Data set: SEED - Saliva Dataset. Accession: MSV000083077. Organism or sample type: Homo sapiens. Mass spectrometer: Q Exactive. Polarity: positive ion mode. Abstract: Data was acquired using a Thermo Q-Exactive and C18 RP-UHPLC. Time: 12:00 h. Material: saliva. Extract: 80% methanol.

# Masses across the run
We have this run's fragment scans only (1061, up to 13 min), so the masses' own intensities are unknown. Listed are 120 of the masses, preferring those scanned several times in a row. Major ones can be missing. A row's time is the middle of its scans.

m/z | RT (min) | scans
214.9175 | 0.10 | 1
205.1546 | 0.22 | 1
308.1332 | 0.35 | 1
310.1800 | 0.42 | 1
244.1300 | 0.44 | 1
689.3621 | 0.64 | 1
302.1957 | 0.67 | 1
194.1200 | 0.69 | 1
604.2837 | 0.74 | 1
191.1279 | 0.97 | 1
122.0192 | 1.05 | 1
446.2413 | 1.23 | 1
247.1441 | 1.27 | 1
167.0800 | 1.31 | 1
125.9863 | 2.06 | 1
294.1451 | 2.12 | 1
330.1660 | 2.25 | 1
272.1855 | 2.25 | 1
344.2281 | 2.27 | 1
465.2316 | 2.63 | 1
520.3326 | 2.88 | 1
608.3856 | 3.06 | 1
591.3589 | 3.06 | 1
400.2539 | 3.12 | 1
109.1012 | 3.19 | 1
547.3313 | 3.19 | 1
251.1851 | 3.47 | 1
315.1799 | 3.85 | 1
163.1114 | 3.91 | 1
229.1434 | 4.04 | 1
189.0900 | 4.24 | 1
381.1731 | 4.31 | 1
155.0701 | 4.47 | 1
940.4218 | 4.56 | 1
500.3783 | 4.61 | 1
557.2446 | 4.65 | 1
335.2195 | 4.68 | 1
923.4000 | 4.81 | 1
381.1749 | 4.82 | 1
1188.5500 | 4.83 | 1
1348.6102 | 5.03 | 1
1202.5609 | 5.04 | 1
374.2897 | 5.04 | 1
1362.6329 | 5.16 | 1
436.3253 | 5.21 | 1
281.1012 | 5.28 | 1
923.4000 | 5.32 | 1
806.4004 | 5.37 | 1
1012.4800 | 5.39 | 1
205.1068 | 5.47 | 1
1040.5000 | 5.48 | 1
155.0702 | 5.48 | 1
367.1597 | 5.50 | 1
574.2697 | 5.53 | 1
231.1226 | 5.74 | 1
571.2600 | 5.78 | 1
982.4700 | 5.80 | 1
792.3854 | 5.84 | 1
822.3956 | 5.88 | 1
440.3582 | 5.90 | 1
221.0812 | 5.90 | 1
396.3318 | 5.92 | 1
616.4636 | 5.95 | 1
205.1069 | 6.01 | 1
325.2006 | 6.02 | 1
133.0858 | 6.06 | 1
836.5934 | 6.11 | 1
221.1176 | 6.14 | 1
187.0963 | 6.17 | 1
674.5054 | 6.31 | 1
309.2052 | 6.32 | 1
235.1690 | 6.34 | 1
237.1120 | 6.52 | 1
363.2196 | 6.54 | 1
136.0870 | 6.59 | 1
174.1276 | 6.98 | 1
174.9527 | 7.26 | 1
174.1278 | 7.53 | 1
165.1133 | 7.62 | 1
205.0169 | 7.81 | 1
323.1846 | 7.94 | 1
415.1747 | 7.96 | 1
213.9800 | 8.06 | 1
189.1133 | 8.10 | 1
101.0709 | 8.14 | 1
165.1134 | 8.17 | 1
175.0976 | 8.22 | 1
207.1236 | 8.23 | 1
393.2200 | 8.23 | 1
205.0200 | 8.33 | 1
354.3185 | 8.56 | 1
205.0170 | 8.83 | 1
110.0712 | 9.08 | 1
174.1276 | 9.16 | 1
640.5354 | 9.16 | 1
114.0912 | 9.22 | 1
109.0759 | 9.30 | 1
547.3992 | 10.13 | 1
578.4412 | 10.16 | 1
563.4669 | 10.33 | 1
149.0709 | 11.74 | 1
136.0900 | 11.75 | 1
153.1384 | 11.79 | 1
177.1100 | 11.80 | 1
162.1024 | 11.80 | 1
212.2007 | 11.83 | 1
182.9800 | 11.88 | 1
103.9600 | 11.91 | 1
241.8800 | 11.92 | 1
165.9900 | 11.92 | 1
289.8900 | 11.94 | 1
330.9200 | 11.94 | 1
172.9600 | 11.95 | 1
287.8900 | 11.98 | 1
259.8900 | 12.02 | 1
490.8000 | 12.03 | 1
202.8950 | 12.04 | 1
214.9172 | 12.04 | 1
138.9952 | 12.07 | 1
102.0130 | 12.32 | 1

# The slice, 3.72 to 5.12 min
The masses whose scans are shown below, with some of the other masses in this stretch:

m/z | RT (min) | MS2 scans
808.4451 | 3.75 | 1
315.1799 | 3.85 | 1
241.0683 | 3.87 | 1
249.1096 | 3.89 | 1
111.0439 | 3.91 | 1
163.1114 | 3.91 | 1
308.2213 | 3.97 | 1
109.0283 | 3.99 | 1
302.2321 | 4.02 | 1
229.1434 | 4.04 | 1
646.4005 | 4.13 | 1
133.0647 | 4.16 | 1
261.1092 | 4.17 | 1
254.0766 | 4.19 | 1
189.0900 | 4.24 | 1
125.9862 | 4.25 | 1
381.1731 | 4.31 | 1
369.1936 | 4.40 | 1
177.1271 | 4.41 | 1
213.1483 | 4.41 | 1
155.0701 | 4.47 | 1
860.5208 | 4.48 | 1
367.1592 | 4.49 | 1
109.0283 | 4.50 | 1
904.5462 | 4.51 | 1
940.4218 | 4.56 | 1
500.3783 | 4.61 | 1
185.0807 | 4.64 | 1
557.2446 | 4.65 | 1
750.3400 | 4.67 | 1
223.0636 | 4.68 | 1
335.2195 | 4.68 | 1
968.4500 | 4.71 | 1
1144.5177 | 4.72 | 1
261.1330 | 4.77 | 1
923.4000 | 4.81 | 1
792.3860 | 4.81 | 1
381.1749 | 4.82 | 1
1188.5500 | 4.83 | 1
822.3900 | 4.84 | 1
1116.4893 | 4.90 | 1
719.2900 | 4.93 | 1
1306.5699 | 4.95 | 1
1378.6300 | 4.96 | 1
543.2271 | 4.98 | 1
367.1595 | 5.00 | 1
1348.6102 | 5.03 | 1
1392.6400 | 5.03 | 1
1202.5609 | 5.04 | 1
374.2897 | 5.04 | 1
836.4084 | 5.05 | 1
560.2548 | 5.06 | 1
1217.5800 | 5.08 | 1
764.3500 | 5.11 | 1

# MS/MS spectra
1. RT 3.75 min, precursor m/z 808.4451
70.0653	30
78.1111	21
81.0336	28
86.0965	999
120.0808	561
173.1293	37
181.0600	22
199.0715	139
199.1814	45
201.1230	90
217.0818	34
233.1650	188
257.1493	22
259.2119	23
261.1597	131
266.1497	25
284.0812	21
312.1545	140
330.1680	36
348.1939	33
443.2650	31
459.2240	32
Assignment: Likely formula C38H61N7O12 ([M+H]+, ion C38H62N7O12+).
Fragment ions: 86.0965 C5H12N+ | 120.0808 C8H10N+ | 199.0715 C8H11N2O4+ | 199.1814 C11H23N2O+ | 201.1230 C9H17N2O3+ | 233.1650 C14H21N2O+ | 261.1597 C15H21N2O2+ | 312.1545 C14H22N3O5+

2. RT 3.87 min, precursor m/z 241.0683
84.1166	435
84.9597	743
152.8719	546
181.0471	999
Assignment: Likely formula C9H14O6 ([M+Na]+, ion C9H14NaO6+).

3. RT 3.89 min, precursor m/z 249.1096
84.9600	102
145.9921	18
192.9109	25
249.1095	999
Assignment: Tentative composition C12H18NaO4+.

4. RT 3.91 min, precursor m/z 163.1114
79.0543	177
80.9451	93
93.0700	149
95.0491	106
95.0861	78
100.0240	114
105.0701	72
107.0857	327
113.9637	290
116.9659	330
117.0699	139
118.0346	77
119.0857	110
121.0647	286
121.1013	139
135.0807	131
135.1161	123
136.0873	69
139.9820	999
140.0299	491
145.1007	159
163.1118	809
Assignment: Composition C11H15O+; not identified further.

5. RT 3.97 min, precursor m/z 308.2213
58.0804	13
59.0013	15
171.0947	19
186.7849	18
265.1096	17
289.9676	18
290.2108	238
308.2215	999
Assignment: Tentative composition C18H30NO3+.
Fragment ions: 290.2108 C18H28NO2+ loss of H2O | 308.2215 C18H30NO3+ (precursor)
Candidates for C18H29NO3 [M+H]+, with the chance of each: O=C(O)CC1(CN2CC3(CCCCC3)CC2=O)CCCCC1: 20% | something else: 80%

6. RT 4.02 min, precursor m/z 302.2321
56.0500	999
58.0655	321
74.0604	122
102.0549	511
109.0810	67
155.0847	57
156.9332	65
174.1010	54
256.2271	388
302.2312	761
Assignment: Tentative composition C16H32NO4+. A better scan would help confirm this.
Fragment ions: 56.0500 C3H6N+ | 58.0655 C3H8N+ | 74.0604 C3H8NO+ | 102.0549 C4H8NO2+ | 155.0847 C12H11+ | 256.2271 C15H30NO2+ loss of CH2O2 | 302.2312 C16H32NO4+ (precursor)
Candidates for C16H31NO4 [M+H]+, with the chance of each: CCCCCCCCN(CCC(=O)O)CCC(=O)OCC (in silico): 6% | 2-amino-3-dodecanoyloxybutanoic acid, CCCCCCCCCCCC(=O)OC(C)C(N)C(=O)O: 5% | something else: 89%

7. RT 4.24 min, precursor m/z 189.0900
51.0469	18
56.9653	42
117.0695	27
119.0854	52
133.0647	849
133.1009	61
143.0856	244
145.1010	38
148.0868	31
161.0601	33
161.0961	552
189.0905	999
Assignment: Likely formula C12H12O2 ([M+H]+, ion C12H13O2+).
Fragment ions: 119.0854 C9H11+ loss of C3H2O2 | 133.0647 C9H9O+ loss of C3H4O | 133.1009 C10H13+ loss of C2O2 | 143.0856 C11H11+ loss of CH2O2 | 145.1010 C11H13+ loss of CO2 | 161.0961 C11H13O+ loss of CO | 189.0905 C12H13O2+ (precursor)

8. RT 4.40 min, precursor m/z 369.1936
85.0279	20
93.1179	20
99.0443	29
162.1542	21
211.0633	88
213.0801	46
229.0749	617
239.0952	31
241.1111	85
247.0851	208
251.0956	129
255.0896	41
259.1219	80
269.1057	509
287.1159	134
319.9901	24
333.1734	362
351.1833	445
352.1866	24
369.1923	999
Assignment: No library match. Ranked ion formulas (unconfirmed): C19H30ClN2O3+, score 0.22. Losses from the precursor: H2O to 351.1833, 2 H2O to 333.1734.

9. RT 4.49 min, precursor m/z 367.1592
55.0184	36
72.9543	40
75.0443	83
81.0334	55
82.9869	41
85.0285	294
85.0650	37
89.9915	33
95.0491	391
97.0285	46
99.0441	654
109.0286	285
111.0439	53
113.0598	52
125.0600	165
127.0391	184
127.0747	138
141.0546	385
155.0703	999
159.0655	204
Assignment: Tentative composition C15H27O10+.
Fragment ions: 75.0443 C3H7O2+ | 81.0334 C5H5O+ | 85.0285 C4H5O2+ | 95.0491 C6H7O+ | 97.0285 C5H5O2+ | 99.0441 C5H7O2+ | 109.0286 C6H5O2+ | 111.0439 C6H7O2+ | 113.0598 C6H9O2+ | 125.0600 C7H9O2+ | 127.0391 C6H7O3+ | 127.0747 C7H11O2+ | 141.0546 C7H9O3+ | 155.0703 C8H11O3+ | 159.0655 C7H11O4+

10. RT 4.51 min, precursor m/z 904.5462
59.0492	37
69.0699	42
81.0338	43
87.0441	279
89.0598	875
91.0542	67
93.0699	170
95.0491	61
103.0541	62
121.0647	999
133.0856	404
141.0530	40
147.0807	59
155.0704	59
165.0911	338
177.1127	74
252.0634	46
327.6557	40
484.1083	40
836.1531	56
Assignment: Tentatively OCCOCCOCCOCCOCCOCCOCCOCCOCCOCCOCCOCCOCCOCCOCCOCCOCCOCCOc1ccccc1 (C42H78O19, [M+NH4]+).
Fragment ions: 69.0699 C5H9+ | 81.0338 C5H5O+ | 87.0441 C4H7O2+ | 89.0598 C4H9O2+ | 91.0542 C7H7+ | 93.0699 C7H9+ | 95.0491 C6H7O+ | 103.0541 C8H7+ | 121.0647 C8H9O+ | 133.0856 C6H13O3+ | 147.0807 C10H11O+ | 155.0704 C8H11O3+ | 165.0911 C10H13O2+ | 177.1127 C8H17O4+
Candidates for C42H78O19 [M+NH4]+, with the chance of each: OCCOCCOCCOCCOCCOCCOCCOCCOCCOCCOCCOCCOCCOCCOCCOCCOCCOCCOc1ccccc1: 64% | something else: 36%

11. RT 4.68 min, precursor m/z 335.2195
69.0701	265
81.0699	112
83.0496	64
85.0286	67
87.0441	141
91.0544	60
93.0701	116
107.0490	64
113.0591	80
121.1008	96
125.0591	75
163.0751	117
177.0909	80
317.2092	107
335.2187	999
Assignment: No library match. Ranked ion formulas (unconfirmed): C18H32NaO4+, score 0.49. Losses from the precursor: H2O to 317.2092. Fragments with one fitting formula: 121.1008 C9H13+, 93.0701 C7H9+, 91.0544 C7H7+, 87.0441 C4H7O2+, 85.0286 C4H5O2+, 83.0496 C5H7O+, 81.0699 C6H9+, 69.0701 C5H9+. Commonly read as 91.0544 (benzyl or tropylium), though other structures fit.

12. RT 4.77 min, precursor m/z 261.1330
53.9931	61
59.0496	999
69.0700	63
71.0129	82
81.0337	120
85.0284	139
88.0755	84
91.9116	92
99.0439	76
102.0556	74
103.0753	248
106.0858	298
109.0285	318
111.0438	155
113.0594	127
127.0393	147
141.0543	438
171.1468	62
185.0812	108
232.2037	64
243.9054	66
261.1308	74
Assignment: Tentative composition C12H21O6+.
Fragment ions: 59.0496 C3H7O+ | 69.0700 C5H9+ loss of C7H12O6 | 71.0129 C3H3O2+ loss of C9H18O4 | 81.0337 C5H5O+ loss of C7H16O5 | 85.0284 C4H5O2+ loss of C8H16O4 | 99.0439 C5H7O2+ loss of C7H14O4 | 103.0753 C5H11O2+ loss of C7H10O4 | 109.0285 C6H5O2+ | 111.0438 C6H7O2+ loss of C6H14O4 | 113.0594 C6H9O2+ loss of C6H12O4 | 127.0393 C6H7O3+ loss of C6H14O3 | 141.0543 C7H9O3+ loss of C5H12O3 | 185.0812 C9H13O4+ loss of C3H8O2 | 261.1308 C12H21O6+ (precursor)

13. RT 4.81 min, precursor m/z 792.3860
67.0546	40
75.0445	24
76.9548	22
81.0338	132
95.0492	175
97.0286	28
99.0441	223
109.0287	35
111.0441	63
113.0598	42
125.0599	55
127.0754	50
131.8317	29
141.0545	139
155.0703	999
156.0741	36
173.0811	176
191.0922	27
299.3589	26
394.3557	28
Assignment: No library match. No confident formula. Fragments with one fitting formula: 155.0703 C8H11O3+, 125.0599 C7H9O2+, 111.0441 C6H7O2+, 99.0441 C5H7O2+, 95.0492 C6H7O+, 81.0338 C5H5O+.

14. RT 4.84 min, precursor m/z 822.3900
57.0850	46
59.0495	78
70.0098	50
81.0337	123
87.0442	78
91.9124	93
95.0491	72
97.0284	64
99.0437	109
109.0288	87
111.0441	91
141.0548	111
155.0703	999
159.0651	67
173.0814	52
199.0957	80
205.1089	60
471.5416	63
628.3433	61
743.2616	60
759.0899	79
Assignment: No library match. No confident formula. Fragments with one fitting formula: 155.0703 C8H11O3+, 141.0548 C7H9O3+, 111.0441 C6H7O2+, 109.0288 C6H5O2+, 97.0284 C5H5O2+, 95.0491 C6H7O+, 87.0442 C4H7O2+, 81.0337 C5H5O+, 59.0495 C3H7O+.

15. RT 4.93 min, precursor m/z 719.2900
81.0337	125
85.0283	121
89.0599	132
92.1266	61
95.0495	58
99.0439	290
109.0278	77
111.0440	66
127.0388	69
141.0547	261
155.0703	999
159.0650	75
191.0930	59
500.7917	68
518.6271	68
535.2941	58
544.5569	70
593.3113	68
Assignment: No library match. Ranked ion formulas (unconfirmed): C36H47O15+, score 0.62. The first would be C36H46O15 as [M+H]+. Assuming C36H47O15+: fragments: 159.0650 C7H11O4+, 155.0703 C8H11O3+, 141.0547 C7H9O3+, 127.0388 C6H7O3+, 111.0440 C6H7O2+, 109.0278 C6H5O2+, 99.0439 C5H7O2+, 95.0495 C6H7O+, 89.0599 C4H9O2+, 85.0283 C4H5O2+, 81.0337 C5H5O+.

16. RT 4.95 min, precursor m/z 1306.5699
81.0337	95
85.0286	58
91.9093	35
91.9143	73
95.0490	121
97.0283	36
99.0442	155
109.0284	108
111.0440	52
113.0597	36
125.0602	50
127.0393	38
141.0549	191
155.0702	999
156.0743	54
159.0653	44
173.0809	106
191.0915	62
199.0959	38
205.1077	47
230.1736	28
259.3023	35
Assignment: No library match. No confident formula. Fragments with one fitting formula: 155.0702 C8H11O3+, 141.0549 C7H9O3+, 125.0602 C7H9O2+, 109.0284 C6H5O2+, 99.0442 C5H7O2+, 85.0286 C4H5O2+, 81.0337 C5H5O+.

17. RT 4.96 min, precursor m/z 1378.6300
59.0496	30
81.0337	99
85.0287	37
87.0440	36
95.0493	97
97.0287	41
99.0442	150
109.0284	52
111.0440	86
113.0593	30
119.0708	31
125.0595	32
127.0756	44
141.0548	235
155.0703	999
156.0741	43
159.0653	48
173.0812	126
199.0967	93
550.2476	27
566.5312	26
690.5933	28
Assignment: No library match. No confident formula. Fragments with one fitting formula: 155.0703 C8H11O3+, 141.0548 C7H9O3+, 111.0440 C6H7O2+, 109.0284 C6H5O2+, 99.0442 C5H7O2+, 95.0493 C6H7O+, 81.0337 C5H5O+.

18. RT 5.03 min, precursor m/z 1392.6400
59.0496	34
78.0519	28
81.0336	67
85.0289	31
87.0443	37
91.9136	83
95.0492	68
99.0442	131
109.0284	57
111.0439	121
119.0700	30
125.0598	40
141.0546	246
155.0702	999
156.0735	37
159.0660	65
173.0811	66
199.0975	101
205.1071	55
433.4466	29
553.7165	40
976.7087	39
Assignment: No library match. No confident formula. Fragments with one fitting formula: 141.0546 C7H9O3+, 109.0284 C6H5O2+, 99.0442 C5H7O2+, 95.0492 C6H7O+, 81.0336 C5H5O+.

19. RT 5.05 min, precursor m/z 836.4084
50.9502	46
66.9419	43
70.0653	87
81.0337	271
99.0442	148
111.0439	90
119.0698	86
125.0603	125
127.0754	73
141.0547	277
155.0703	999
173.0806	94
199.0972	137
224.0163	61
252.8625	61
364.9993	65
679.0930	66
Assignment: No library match. No confident formula. Fragments with one fitting formula: 155.0703 C8H11O3+, 141.0547 C7H9O3+, 127.0754 C7H11O2+, 125.0603 C7H9O2+, 119.0698 C5H11O3+, 99.0442 C5H7O2+, 81.0337 C5H5O+, 70.0653 C4H8N+.

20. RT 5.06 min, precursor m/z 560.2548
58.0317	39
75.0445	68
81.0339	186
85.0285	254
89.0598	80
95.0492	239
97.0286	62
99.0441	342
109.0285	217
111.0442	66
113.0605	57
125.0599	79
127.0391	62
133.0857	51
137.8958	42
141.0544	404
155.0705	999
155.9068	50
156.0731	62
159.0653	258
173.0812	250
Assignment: Likely formula C22H38O15 ([M+NH4]+, ion C22H42NO15+). A better scan would help confirm this.
Fragment ions: 75.0445 C3H7O2+ | 81.0339 C5H5O+ | 85.0285 C4H5O2+ | 89.0598 C4H9O2+ | 95.0492 C6H7O+ | 97.0286 C5H5O2+ | 99.0441 C5H7O2+ | 109.0285 C6H5O2+ | 111.0442 C6H7O2+ | 113.0605 C6H9O2+ | 125.0599 C7H9O2+ | 127.0391 C6H7O3+ | 133.0857 C6H13O3+ | 141.0544 C7H9O3+ | 155.0705 C8H11O3+ | 159.0653 C7H11O4+ | 173.0812 C8H13O4+

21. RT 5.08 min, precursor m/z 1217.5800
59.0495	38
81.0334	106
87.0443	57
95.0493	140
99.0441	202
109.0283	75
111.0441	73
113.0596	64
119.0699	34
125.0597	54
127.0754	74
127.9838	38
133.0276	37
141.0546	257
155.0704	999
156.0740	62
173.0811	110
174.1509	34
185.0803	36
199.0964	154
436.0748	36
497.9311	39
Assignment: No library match. No confident formula. Fragments with one fitting formula: 155.0704 C8H11O3+, 141.0546 C7H9O3+, 127.0754 C7H11O2+, 125.0597 C7H9O2+, 113.0596 C6H9O2+, 111.0441 C6H7O2+, 99.0441 C5H7O2+, 95.0493 C6H7O+, 87.0443 C4H7O2+.

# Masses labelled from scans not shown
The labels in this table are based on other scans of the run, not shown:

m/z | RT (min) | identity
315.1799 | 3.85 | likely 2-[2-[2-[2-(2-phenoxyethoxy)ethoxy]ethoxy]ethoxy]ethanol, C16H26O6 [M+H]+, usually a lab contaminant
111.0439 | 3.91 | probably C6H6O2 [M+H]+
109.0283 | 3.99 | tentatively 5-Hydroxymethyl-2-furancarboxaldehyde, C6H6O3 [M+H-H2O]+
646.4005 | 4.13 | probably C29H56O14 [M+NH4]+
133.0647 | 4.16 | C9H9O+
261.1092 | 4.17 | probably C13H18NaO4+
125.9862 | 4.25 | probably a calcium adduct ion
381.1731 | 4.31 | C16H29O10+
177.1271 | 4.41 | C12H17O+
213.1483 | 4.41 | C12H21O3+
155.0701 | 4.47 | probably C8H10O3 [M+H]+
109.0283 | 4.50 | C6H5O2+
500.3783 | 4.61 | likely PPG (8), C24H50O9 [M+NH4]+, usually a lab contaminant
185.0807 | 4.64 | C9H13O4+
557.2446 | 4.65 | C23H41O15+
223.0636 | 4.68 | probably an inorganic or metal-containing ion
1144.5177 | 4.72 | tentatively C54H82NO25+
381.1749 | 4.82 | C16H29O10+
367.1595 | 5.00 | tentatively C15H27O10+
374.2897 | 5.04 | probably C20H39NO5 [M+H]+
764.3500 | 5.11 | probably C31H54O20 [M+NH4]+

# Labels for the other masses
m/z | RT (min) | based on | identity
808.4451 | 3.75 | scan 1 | probably C38H61N7O12 [M+H]+
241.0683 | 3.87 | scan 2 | probably C9H14O6 [M+Na]+
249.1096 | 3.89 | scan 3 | tentatively C12H18NaO4+
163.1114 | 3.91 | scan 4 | probably C11H15O+
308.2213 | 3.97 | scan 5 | tentatively C18H30NO3+
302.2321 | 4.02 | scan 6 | tentatively C16H32NO4+
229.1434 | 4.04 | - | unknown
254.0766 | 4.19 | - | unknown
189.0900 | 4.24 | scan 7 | probably C12H12O2 [M+H]+
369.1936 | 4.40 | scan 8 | unknown
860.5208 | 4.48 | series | probably an ethoxylated polymer, one of a series with steps of C2H4O
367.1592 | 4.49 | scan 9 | tentatively C15H27O10+
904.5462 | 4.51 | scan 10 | tentatively OCCOCCOCCOCCOCCOCCOCCOCCOCCOCCOCCOCCOCCOCCOCCOCCOCCOCCOc1ccccc1, C42H78O19 [M+NH4]+, usually a lab contaminant
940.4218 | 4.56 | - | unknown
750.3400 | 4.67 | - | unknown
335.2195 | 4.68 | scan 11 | unknown
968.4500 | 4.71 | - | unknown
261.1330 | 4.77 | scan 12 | tentatively C12H21O6+
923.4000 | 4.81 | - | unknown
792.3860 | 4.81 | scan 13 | unknown
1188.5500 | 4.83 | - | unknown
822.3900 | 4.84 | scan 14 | unknown
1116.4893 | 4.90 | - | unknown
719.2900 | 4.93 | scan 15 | unknown
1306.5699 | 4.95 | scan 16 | unknown
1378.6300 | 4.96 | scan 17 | unknown
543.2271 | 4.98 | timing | probably [M+H]+ of the molecule that gives 560.2548 (C22H38O15)
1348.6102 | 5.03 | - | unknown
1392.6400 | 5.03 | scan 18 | unknown
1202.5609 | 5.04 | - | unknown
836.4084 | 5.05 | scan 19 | unknown
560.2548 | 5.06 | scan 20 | probably C22H38O15 [M+NH4]+
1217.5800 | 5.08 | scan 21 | unknown

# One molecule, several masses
- At 5.06 min, 2 masses probably come from one molecule, C22H38O15: 560.2548 [M+NH4]+ and 543.2271 [M+H]+.